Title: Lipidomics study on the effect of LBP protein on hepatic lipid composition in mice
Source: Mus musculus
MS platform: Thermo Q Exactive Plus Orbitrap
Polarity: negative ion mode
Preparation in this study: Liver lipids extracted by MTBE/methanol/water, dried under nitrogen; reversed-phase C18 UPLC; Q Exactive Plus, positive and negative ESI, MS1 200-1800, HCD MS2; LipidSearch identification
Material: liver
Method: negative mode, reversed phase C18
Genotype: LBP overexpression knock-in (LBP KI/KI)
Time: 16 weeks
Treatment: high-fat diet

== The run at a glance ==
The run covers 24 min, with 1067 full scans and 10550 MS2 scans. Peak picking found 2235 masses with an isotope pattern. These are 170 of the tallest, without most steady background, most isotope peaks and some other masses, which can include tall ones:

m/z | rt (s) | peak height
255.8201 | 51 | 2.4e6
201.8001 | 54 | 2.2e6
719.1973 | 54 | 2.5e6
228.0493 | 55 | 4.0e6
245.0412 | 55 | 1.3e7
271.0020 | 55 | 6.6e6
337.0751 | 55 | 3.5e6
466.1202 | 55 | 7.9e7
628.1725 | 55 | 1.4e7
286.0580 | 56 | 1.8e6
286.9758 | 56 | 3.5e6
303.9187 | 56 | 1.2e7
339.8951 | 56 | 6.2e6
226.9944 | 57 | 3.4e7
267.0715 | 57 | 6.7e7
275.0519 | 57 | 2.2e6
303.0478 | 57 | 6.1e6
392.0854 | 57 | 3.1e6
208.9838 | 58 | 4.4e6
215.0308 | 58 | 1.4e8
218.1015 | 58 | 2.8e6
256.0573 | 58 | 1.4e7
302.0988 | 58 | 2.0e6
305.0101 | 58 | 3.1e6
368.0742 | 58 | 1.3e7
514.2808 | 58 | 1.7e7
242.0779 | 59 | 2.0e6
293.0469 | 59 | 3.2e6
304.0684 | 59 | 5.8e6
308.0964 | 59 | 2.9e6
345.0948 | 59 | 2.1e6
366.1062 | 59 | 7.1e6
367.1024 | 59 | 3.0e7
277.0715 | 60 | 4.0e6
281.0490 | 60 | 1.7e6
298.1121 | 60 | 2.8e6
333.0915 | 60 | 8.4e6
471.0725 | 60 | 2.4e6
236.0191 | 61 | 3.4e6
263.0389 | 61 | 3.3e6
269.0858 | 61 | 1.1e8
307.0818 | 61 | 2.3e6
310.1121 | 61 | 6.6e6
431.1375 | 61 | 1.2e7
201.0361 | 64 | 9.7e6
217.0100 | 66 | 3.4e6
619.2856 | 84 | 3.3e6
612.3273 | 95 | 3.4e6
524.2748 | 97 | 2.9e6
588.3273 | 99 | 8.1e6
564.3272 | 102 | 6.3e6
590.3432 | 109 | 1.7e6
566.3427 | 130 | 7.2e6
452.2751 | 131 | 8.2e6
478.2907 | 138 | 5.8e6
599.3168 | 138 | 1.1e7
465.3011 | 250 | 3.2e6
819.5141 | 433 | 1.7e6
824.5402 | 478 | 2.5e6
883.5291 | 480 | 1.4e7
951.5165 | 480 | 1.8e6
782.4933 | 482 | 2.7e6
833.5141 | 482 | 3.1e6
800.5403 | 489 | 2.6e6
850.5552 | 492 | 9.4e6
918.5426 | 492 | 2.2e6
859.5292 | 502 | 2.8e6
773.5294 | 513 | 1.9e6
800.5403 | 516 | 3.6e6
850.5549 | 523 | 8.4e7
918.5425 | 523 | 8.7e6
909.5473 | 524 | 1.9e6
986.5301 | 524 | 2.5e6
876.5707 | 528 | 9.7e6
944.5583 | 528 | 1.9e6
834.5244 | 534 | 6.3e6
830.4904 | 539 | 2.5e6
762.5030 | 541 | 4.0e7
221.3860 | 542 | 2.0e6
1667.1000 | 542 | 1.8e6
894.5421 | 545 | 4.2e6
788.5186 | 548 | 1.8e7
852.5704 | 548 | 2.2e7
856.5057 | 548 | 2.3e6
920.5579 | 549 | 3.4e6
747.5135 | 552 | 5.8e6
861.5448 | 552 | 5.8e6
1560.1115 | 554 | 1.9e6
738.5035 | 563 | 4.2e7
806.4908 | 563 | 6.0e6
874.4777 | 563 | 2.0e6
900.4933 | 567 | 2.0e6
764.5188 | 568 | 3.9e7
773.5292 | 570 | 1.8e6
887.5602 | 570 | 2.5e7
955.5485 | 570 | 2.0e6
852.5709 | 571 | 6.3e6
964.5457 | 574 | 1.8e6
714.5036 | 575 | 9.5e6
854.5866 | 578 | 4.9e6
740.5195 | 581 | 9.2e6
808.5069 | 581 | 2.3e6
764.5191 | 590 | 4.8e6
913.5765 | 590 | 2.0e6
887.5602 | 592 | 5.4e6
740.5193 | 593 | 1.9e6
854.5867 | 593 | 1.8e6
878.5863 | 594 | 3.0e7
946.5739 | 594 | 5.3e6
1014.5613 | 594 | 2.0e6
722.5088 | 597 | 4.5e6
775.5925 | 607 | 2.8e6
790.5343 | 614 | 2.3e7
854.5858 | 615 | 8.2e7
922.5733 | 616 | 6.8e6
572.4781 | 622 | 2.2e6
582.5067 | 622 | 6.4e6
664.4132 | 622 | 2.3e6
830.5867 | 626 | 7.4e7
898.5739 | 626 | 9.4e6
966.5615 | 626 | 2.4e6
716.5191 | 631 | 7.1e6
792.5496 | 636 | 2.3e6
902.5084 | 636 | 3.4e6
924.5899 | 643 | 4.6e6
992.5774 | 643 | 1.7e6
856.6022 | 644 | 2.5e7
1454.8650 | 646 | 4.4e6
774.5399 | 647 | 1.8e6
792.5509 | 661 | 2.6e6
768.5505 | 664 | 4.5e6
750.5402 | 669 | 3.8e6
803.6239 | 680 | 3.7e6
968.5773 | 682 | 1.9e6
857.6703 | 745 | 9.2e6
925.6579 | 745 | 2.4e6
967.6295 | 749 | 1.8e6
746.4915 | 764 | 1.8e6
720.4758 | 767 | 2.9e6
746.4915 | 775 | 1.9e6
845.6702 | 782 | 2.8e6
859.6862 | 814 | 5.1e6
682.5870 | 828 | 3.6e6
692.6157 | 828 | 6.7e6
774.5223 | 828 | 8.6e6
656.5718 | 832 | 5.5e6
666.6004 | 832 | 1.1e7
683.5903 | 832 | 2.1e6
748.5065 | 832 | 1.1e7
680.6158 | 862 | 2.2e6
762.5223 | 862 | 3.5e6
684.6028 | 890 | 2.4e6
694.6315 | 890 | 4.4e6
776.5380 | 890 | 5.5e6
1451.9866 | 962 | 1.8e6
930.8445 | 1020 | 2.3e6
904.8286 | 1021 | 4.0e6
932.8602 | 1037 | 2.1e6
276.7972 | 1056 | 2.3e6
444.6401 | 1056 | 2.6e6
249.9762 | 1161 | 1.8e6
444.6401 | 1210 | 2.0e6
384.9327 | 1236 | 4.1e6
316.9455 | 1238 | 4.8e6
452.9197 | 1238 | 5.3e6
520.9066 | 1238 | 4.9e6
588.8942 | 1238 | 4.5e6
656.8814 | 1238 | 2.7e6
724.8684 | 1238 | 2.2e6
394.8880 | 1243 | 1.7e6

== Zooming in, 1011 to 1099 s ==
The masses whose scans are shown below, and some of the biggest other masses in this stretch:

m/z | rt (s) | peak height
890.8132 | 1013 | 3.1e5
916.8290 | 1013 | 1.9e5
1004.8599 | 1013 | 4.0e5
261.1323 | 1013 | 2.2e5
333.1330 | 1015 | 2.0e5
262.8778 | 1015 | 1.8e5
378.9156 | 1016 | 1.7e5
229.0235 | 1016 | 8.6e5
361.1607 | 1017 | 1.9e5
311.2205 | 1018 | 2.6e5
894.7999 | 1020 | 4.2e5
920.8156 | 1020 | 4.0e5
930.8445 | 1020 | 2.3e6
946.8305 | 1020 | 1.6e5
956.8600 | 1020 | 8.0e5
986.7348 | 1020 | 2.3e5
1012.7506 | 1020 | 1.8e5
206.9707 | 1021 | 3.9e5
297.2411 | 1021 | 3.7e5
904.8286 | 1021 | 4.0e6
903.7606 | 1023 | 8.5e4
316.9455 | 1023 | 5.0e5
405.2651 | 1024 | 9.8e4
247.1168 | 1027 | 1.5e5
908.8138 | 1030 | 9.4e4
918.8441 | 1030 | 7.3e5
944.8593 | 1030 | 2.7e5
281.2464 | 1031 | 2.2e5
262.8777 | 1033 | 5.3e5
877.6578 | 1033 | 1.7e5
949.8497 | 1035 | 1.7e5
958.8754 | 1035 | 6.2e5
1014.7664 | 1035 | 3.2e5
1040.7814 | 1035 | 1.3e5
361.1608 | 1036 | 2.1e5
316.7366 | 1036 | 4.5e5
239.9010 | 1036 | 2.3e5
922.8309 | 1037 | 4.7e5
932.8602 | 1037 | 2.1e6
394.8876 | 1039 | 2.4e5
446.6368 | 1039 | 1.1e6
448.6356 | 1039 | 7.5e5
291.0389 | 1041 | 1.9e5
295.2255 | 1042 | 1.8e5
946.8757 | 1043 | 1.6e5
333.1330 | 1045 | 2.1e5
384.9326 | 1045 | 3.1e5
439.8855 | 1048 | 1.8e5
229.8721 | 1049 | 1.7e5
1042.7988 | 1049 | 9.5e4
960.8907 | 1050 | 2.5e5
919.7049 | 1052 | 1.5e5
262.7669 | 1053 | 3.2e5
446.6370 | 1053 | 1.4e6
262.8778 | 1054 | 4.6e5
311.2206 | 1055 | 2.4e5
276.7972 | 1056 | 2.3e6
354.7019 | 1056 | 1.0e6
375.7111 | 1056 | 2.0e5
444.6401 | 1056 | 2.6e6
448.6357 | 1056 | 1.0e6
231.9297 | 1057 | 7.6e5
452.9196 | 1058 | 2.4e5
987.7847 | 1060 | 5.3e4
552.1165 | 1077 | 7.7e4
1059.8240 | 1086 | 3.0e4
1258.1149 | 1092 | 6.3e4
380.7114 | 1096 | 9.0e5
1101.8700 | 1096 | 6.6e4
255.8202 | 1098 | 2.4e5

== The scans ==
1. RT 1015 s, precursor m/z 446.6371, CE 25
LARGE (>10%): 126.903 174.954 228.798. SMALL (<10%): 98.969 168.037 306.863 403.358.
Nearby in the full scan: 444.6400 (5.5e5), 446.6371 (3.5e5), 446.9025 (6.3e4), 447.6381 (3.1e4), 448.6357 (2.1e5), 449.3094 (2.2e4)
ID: Reads as inorganic or metal-containing ion. A better scan would help confirm this. Estimated probability 0.78.

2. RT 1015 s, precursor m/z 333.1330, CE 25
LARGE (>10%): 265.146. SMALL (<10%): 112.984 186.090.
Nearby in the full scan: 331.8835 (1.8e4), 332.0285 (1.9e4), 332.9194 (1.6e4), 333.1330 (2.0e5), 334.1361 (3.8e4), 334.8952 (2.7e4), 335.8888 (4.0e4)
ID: [M-H+HCOONa]- of C12H26O4S; a weak lead is Dodecyl sulfate, CCCCCCCCCCCCOS(=O)(=O)O or something close to it. This ion alone may not settle the call. Estimated probability 0.66.
Peak assignments:
112.984 C2H2NaO4-
265.146 C12H25O4S- (CHNaO2 lost)

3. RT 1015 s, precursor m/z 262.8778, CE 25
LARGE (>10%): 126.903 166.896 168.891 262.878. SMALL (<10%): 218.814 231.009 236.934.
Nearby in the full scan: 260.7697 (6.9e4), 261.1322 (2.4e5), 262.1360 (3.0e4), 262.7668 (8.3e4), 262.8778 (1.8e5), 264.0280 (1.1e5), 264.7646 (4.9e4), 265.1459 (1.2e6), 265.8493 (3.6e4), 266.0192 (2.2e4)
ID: Reads as inorganic or metal-containing ion. Estimated probability 0.80.

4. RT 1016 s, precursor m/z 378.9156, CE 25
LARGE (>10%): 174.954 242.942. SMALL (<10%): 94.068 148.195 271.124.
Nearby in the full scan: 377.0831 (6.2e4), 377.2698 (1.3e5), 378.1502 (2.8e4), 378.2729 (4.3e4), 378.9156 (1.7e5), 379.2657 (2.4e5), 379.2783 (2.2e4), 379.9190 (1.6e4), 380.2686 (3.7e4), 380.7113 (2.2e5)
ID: Reads as inorganic or metal-containing ion. Estimated probability 0.65. The spectrum may be mixed.

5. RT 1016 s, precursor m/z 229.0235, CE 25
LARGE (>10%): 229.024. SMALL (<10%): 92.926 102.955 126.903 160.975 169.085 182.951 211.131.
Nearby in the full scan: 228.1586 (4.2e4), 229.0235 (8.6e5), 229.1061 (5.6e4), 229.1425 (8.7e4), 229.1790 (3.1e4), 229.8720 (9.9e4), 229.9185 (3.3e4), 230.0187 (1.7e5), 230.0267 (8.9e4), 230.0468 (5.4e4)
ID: Reads as inorganic or metal-containing ion. Estimated probability 0.80.

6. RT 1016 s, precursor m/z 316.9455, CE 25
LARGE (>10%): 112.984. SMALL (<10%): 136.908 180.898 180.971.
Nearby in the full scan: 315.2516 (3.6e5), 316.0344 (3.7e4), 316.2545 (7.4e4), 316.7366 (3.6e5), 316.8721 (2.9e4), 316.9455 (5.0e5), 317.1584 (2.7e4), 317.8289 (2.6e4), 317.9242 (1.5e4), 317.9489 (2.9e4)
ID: Reads as inorganic or metal-containing ion. Estimated probability 0.65.

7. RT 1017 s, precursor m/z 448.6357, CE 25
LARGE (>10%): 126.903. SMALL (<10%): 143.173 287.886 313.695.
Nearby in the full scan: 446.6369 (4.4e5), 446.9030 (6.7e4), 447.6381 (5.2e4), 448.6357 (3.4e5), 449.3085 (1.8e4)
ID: Reads as inorganic or metal-containing ion. Estimated probability 0.65.

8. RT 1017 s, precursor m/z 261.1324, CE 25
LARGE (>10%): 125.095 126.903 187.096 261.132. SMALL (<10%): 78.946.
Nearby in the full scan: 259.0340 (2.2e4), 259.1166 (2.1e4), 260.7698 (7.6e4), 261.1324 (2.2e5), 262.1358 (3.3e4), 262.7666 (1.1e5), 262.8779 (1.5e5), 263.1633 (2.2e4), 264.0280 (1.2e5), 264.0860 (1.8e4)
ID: Ion formula probably C12H21O6-. A better scan would help confirm this. Estimated probability 0.83.
Peak assignments:
125.095 C8H13O- (C4H8O5 lost)
187.096 C9H15O4- (C3H6O2 lost)
261.132 C12H21O6- (precursor)

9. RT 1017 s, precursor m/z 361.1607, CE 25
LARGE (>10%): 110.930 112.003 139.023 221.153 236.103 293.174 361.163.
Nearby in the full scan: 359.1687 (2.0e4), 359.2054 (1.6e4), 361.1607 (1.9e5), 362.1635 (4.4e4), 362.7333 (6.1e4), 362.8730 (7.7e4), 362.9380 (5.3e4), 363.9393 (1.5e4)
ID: Ion formula probably C18H26NaO6-. This ion alone may not settle the call. Estimated probability 0.56.
Peak assignments:
139.023 C3H7O6-
221.153 C14H21O2- (C4H5NaO4 lost)
236.103 C13H16O4-•
293.174 C17H25O4- (CHNaO2 lost)
361.163 C18H26NaO6- (precursor)

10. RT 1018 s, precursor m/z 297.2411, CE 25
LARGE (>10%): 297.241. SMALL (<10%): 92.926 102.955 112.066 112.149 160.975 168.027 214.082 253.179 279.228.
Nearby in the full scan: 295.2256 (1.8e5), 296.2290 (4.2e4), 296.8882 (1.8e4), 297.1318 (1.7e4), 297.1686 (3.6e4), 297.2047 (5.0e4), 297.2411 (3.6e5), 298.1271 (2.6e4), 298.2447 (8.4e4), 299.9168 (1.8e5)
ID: Reads as inorganic or metal-containing ion. Estimated probability 0.80.

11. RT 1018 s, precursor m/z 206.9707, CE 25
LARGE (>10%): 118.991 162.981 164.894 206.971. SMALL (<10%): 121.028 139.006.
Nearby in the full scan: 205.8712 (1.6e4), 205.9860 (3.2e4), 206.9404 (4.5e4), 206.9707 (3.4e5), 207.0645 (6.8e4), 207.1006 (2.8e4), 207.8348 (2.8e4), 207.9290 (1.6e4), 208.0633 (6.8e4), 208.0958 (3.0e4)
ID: Reads as inorganic or metal-containing ion. Estimated probability 0.80.

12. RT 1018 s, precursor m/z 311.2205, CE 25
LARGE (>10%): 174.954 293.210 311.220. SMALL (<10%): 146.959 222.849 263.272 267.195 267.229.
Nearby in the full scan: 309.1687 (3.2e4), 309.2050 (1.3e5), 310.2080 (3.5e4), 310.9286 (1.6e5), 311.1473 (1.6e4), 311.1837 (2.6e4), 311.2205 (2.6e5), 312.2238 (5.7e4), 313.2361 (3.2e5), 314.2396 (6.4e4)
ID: Ion formula probably C18H31O4-.

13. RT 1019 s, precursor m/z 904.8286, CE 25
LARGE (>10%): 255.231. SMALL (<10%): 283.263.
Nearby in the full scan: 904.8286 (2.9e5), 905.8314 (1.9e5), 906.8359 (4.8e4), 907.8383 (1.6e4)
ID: The ion is C57H110NO6-. Estimated probability 0.95.
Peak assignments:
255.231 C16H31O2-
283.263 C18H35O2-

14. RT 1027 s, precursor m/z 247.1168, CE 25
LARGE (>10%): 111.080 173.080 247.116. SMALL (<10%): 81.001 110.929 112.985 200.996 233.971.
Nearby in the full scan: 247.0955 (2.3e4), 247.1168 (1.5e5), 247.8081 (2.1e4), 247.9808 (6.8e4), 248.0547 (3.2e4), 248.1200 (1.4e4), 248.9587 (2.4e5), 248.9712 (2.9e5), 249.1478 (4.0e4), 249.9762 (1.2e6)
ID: Ion formula probably C11H19O6-. This ion alone may not settle the call. Estimated probability 0.86.
Peak assignments:
173.080 C8H13O4- (C3H6O2 lost)
247.116 C11H19O6- (precursor)

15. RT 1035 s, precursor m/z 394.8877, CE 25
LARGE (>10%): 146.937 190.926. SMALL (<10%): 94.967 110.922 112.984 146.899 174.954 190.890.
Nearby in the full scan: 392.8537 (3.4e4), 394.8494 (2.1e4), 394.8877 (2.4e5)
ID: Reads as inorganic or metal-containing ion. Estimated probability 0.80.

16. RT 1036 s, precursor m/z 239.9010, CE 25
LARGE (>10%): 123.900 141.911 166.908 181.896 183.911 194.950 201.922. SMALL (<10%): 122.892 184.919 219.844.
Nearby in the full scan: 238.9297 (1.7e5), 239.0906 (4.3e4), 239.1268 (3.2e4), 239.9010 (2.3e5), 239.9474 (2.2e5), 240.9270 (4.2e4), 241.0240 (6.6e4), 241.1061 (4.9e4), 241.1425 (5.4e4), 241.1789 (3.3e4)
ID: Reads as inorganic or metal-containing ion. Estimated probability 0.80.

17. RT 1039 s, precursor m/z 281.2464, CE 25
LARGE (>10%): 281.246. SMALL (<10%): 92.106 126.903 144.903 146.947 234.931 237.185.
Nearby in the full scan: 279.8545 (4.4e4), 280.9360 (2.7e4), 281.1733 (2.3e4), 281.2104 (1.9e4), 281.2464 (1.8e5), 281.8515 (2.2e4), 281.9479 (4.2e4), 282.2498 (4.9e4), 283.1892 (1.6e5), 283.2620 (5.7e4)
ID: Ion formula probably C18H33O2-. A better scan would help confirm this.

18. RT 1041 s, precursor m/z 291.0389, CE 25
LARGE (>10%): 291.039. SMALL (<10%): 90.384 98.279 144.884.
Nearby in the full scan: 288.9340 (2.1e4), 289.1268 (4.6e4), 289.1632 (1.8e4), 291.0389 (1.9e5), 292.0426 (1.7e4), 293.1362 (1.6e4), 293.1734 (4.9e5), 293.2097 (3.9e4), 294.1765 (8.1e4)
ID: Reads as inorganic or metal-containing ion. A better scan would help confirm this. Estimated probability 0.78.

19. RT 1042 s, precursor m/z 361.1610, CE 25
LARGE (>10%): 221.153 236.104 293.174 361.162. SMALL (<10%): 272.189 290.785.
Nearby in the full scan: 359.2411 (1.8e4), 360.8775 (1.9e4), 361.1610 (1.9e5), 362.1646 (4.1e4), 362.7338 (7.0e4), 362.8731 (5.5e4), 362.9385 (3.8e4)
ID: Ion C18H26NaO6-, likely [M-H+HCOONa]- of C17H26O4; structure open. This ion alone may not settle the call. Estimated probability 0.87.
Peak assignments:
221.153 C14H21O2- (C4H5NaO4 lost)
236.104 C13H16O4-•
293.174 C17H25O4- (CHNaO2 lost)
361.162 C18H26NaO6- (precursor)

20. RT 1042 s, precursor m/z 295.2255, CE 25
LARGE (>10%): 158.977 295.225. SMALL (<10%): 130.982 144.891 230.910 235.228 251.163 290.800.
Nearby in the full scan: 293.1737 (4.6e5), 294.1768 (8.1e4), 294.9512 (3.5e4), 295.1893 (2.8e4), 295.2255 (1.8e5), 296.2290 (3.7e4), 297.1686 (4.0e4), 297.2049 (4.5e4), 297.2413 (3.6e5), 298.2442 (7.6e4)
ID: Ion formula probably C18H31O3-. This ion alone may not settle the call.

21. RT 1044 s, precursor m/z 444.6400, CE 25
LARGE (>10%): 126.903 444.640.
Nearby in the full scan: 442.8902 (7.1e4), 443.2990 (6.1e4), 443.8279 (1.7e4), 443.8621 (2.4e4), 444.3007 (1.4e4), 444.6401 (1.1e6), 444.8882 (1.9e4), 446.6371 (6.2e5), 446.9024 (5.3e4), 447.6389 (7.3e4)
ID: Reads as inorganic or metal-containing ion. A better scan would help confirm this. Estimated probability 0.78.

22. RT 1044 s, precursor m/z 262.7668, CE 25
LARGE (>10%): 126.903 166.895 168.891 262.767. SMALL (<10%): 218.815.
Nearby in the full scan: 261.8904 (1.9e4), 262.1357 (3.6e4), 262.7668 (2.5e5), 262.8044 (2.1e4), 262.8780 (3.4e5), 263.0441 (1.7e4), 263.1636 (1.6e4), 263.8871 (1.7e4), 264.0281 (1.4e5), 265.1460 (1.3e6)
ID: Reads as inorganic or metal-containing ion. Estimated probability 0.80. The spectrum may be mixed.

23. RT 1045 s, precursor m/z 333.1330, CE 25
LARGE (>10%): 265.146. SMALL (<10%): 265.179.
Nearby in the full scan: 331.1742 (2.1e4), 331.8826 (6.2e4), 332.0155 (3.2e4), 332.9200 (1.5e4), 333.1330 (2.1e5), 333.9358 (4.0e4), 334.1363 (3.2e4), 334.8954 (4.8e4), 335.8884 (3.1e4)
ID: [M-H+HCOONa]- of C12H26O4S; a weak lead is Dodecyl sulfate, CCCCCCCCCCCCOS(=O)(=O)O or something close to it. This ion alone may not settle the call. Estimated probability 0.64.
Peak assignments:
265.146 C12H25O4S- (CHNaO2 lost)

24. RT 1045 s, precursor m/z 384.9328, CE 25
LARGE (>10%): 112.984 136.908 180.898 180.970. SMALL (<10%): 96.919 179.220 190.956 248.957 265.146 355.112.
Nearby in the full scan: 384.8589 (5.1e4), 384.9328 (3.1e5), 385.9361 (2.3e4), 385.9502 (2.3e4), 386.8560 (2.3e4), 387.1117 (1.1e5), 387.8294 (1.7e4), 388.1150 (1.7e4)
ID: Reads as inorganic or metal-containing ion. Estimated probability 0.80.

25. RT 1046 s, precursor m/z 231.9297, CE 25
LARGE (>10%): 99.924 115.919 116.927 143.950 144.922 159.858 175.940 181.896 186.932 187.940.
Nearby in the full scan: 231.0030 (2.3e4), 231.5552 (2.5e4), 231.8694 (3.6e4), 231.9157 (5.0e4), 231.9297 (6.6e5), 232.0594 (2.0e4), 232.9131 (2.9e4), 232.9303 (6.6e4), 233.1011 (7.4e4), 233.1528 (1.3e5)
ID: Reads as inorganic or metal-containing ion. Estimated probability 0.80.

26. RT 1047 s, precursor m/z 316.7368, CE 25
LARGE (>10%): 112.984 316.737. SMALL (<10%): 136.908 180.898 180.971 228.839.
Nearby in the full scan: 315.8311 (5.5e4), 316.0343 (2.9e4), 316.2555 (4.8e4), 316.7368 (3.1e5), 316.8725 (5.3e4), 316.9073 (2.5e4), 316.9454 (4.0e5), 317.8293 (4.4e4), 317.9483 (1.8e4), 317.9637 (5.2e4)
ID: Reads as inorganic or metal-containing ion. Estimated probability 0.80. The spectrum may be mixed.

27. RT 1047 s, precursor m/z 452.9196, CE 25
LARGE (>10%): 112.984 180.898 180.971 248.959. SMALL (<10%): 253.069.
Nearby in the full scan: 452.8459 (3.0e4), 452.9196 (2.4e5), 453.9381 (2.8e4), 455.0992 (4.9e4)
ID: Reads as inorganic or metal-containing ion. Estimated probability 0.80.

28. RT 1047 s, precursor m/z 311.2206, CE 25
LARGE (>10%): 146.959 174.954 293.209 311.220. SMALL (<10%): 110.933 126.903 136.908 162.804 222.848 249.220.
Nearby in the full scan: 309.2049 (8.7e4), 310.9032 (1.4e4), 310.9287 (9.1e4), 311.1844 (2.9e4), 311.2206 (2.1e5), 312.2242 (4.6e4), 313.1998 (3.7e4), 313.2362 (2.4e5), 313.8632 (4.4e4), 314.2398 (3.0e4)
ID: Ion formula probably C18H31O4-.

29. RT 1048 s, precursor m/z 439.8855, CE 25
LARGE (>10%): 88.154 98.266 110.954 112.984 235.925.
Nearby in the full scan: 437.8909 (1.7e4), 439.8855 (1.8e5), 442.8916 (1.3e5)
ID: Reads as inorganic or metal-containing ion. A better scan would help confirm this. Estimated probability 0.78.

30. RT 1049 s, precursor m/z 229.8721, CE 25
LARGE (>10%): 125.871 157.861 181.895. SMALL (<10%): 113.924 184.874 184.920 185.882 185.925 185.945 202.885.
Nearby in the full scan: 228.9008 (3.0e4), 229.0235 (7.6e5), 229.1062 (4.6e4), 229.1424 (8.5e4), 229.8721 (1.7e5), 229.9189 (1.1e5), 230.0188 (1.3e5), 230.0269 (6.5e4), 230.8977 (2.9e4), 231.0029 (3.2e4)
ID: Reads as inorganic or metal-containing ion. Estimated probability 0.80. The spectrum may be mixed.

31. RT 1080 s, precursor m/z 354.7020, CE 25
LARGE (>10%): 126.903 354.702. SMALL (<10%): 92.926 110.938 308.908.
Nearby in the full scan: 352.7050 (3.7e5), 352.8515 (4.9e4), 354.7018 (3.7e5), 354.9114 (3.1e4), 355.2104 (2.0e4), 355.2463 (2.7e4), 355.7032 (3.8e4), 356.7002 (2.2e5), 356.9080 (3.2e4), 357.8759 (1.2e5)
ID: Reads as inorganic or metal-containing ion. Estimated probability 0.80.

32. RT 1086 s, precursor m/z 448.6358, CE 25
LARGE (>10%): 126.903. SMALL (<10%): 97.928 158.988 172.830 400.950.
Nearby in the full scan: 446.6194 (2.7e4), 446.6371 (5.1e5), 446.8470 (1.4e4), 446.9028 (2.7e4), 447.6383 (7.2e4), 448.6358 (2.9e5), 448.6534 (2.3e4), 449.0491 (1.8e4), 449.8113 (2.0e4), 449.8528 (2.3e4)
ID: Reads as inorganic or metal-containing ion. Estimated probability 0.65.

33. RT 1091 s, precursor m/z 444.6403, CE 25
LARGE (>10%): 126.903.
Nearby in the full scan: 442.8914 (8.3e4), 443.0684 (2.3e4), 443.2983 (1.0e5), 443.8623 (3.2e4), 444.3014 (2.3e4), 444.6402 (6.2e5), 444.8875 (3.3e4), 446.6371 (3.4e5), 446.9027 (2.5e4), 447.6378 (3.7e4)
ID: Reads as inorganic or metal-containing ion. Estimated probability 0.65.

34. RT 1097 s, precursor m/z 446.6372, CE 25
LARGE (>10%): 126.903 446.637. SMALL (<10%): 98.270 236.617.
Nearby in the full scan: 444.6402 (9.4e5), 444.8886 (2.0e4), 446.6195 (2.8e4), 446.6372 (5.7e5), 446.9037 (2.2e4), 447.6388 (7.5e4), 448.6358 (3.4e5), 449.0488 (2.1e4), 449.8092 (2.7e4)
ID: Reads as inorganic or metal-containing ion. A better scan would help confirm this. Estimated probability 0.78.

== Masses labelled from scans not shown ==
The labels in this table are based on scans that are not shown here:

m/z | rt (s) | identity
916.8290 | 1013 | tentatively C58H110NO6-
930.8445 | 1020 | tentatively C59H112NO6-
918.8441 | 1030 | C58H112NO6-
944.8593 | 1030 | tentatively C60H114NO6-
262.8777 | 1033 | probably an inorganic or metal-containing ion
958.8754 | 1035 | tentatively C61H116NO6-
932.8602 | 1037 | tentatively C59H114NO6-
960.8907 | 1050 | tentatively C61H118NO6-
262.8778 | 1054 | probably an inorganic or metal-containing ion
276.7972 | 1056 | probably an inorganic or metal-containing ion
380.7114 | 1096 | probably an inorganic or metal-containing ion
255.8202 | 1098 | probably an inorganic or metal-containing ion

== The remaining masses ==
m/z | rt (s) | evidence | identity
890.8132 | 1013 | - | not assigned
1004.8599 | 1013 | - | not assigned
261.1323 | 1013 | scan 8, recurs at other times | tentatively C12H21O6- (perhaps background, or a peak's tail)
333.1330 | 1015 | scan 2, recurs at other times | tentatively Dodecyl sulfate or an isomer, C12H26O4S [M-H+HCOONa]-, usually a lab contaminant (perhaps background, or a peak's tail)
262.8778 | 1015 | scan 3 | probably an inorganic or metal-containing ion
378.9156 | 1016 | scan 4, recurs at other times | probably an inorganic or metal-containing ion (perhaps background, or a peak's tail)
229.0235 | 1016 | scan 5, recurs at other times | probably an inorganic or metal-containing ion (perhaps background, or a peak's tail)
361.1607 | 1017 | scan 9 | tentatively C18H26NaO6-
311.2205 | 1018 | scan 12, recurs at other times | tentatively C18H31O4- (perhaps background, or a peak's tail)
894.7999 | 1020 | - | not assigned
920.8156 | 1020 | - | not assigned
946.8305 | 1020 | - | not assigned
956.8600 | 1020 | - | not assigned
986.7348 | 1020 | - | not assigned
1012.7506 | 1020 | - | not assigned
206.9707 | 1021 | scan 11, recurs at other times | probably an inorganic or metal-containing ion (perhaps background, or a peak's tail)
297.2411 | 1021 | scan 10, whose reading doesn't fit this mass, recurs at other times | not assigned (perhaps background, or a peak's tail)
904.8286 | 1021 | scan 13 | C57H110NO6-
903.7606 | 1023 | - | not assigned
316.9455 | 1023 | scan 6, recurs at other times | probably an inorganic or metal-containing ion (perhaps background, or a peak's tail)
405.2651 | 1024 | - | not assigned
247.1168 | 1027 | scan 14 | tentatively C11H19O6-
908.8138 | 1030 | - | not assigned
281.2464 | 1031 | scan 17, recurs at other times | tentatively C18H33O2- (perhaps background, or a peak's tail)
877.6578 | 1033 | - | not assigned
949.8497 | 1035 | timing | probably [M+NO3]- of the molecule that gives 932.8602 (tentatively C58H113NO4)
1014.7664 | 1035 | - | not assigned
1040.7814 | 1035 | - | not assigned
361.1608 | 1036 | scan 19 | probably C17H26O4 [M-H+HCOONa]-
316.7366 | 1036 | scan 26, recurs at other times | probably an inorganic or metal-containing ion (perhaps background, or a peak's tail)
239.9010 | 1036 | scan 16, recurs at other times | probably an inorganic or metal-containing ion (perhaps background, or a peak's tail)
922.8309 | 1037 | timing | probably [M+Cl]- of the molecule that gives 932.8602 (tentatively C58H113NO4)
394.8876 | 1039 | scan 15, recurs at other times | probably an inorganic or metal-containing ion (perhaps background, or a peak's tail)
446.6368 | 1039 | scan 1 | probably an inorganic or metal-containing ion
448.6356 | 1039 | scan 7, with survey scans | probably an isotope peak of 446.6368
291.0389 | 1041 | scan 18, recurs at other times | probably an inorganic or metal-containing ion (perhaps background, or a peak's tail)
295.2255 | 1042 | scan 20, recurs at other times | tentatively C18H31O3- (perhaps background, or a peak's tail)
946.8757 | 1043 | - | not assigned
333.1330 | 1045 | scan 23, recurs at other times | tentatively Dodecyl sulfate or an isomer, C12H26O4S [M-H+HCOONa]-, usually a lab contaminant (perhaps background, or a peak's tail)
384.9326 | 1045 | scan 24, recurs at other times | probably an inorganic or metal-containing ion (perhaps background, or a peak's tail)
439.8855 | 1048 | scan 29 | probably an inorganic or metal-containing ion
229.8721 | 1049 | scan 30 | probably an inorganic or metal-containing ion
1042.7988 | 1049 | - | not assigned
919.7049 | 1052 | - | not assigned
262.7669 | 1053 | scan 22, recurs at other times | probably an inorganic or metal-containing ion (perhaps background, or a peak's tail)
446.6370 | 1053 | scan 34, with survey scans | probably an isotope peak of 444.6401
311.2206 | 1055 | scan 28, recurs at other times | tentatively C18H31O4- (perhaps background, or a peak's tail)
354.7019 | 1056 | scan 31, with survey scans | probably an isotope peak of 352.7050
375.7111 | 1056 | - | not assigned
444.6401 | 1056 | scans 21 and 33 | probably an inorganic or metal-containing ion
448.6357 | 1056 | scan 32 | probably an inorganic or metal-containing ion
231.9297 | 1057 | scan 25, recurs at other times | probably an inorganic or metal-containing ion (perhaps background, or a peak's tail)
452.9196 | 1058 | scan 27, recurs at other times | probably an inorganic or metal-containing ion (perhaps background, or a peak's tail)
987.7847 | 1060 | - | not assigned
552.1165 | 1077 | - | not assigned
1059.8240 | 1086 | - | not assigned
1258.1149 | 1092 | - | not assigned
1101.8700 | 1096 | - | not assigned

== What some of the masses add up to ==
- At 1037 s, 3 masses probably come from one molecule, C58H113NO4: 932.8602 [M+HCOO]-, 922.8309 [M+Cl]- and 949.8497 [M+NO3]-.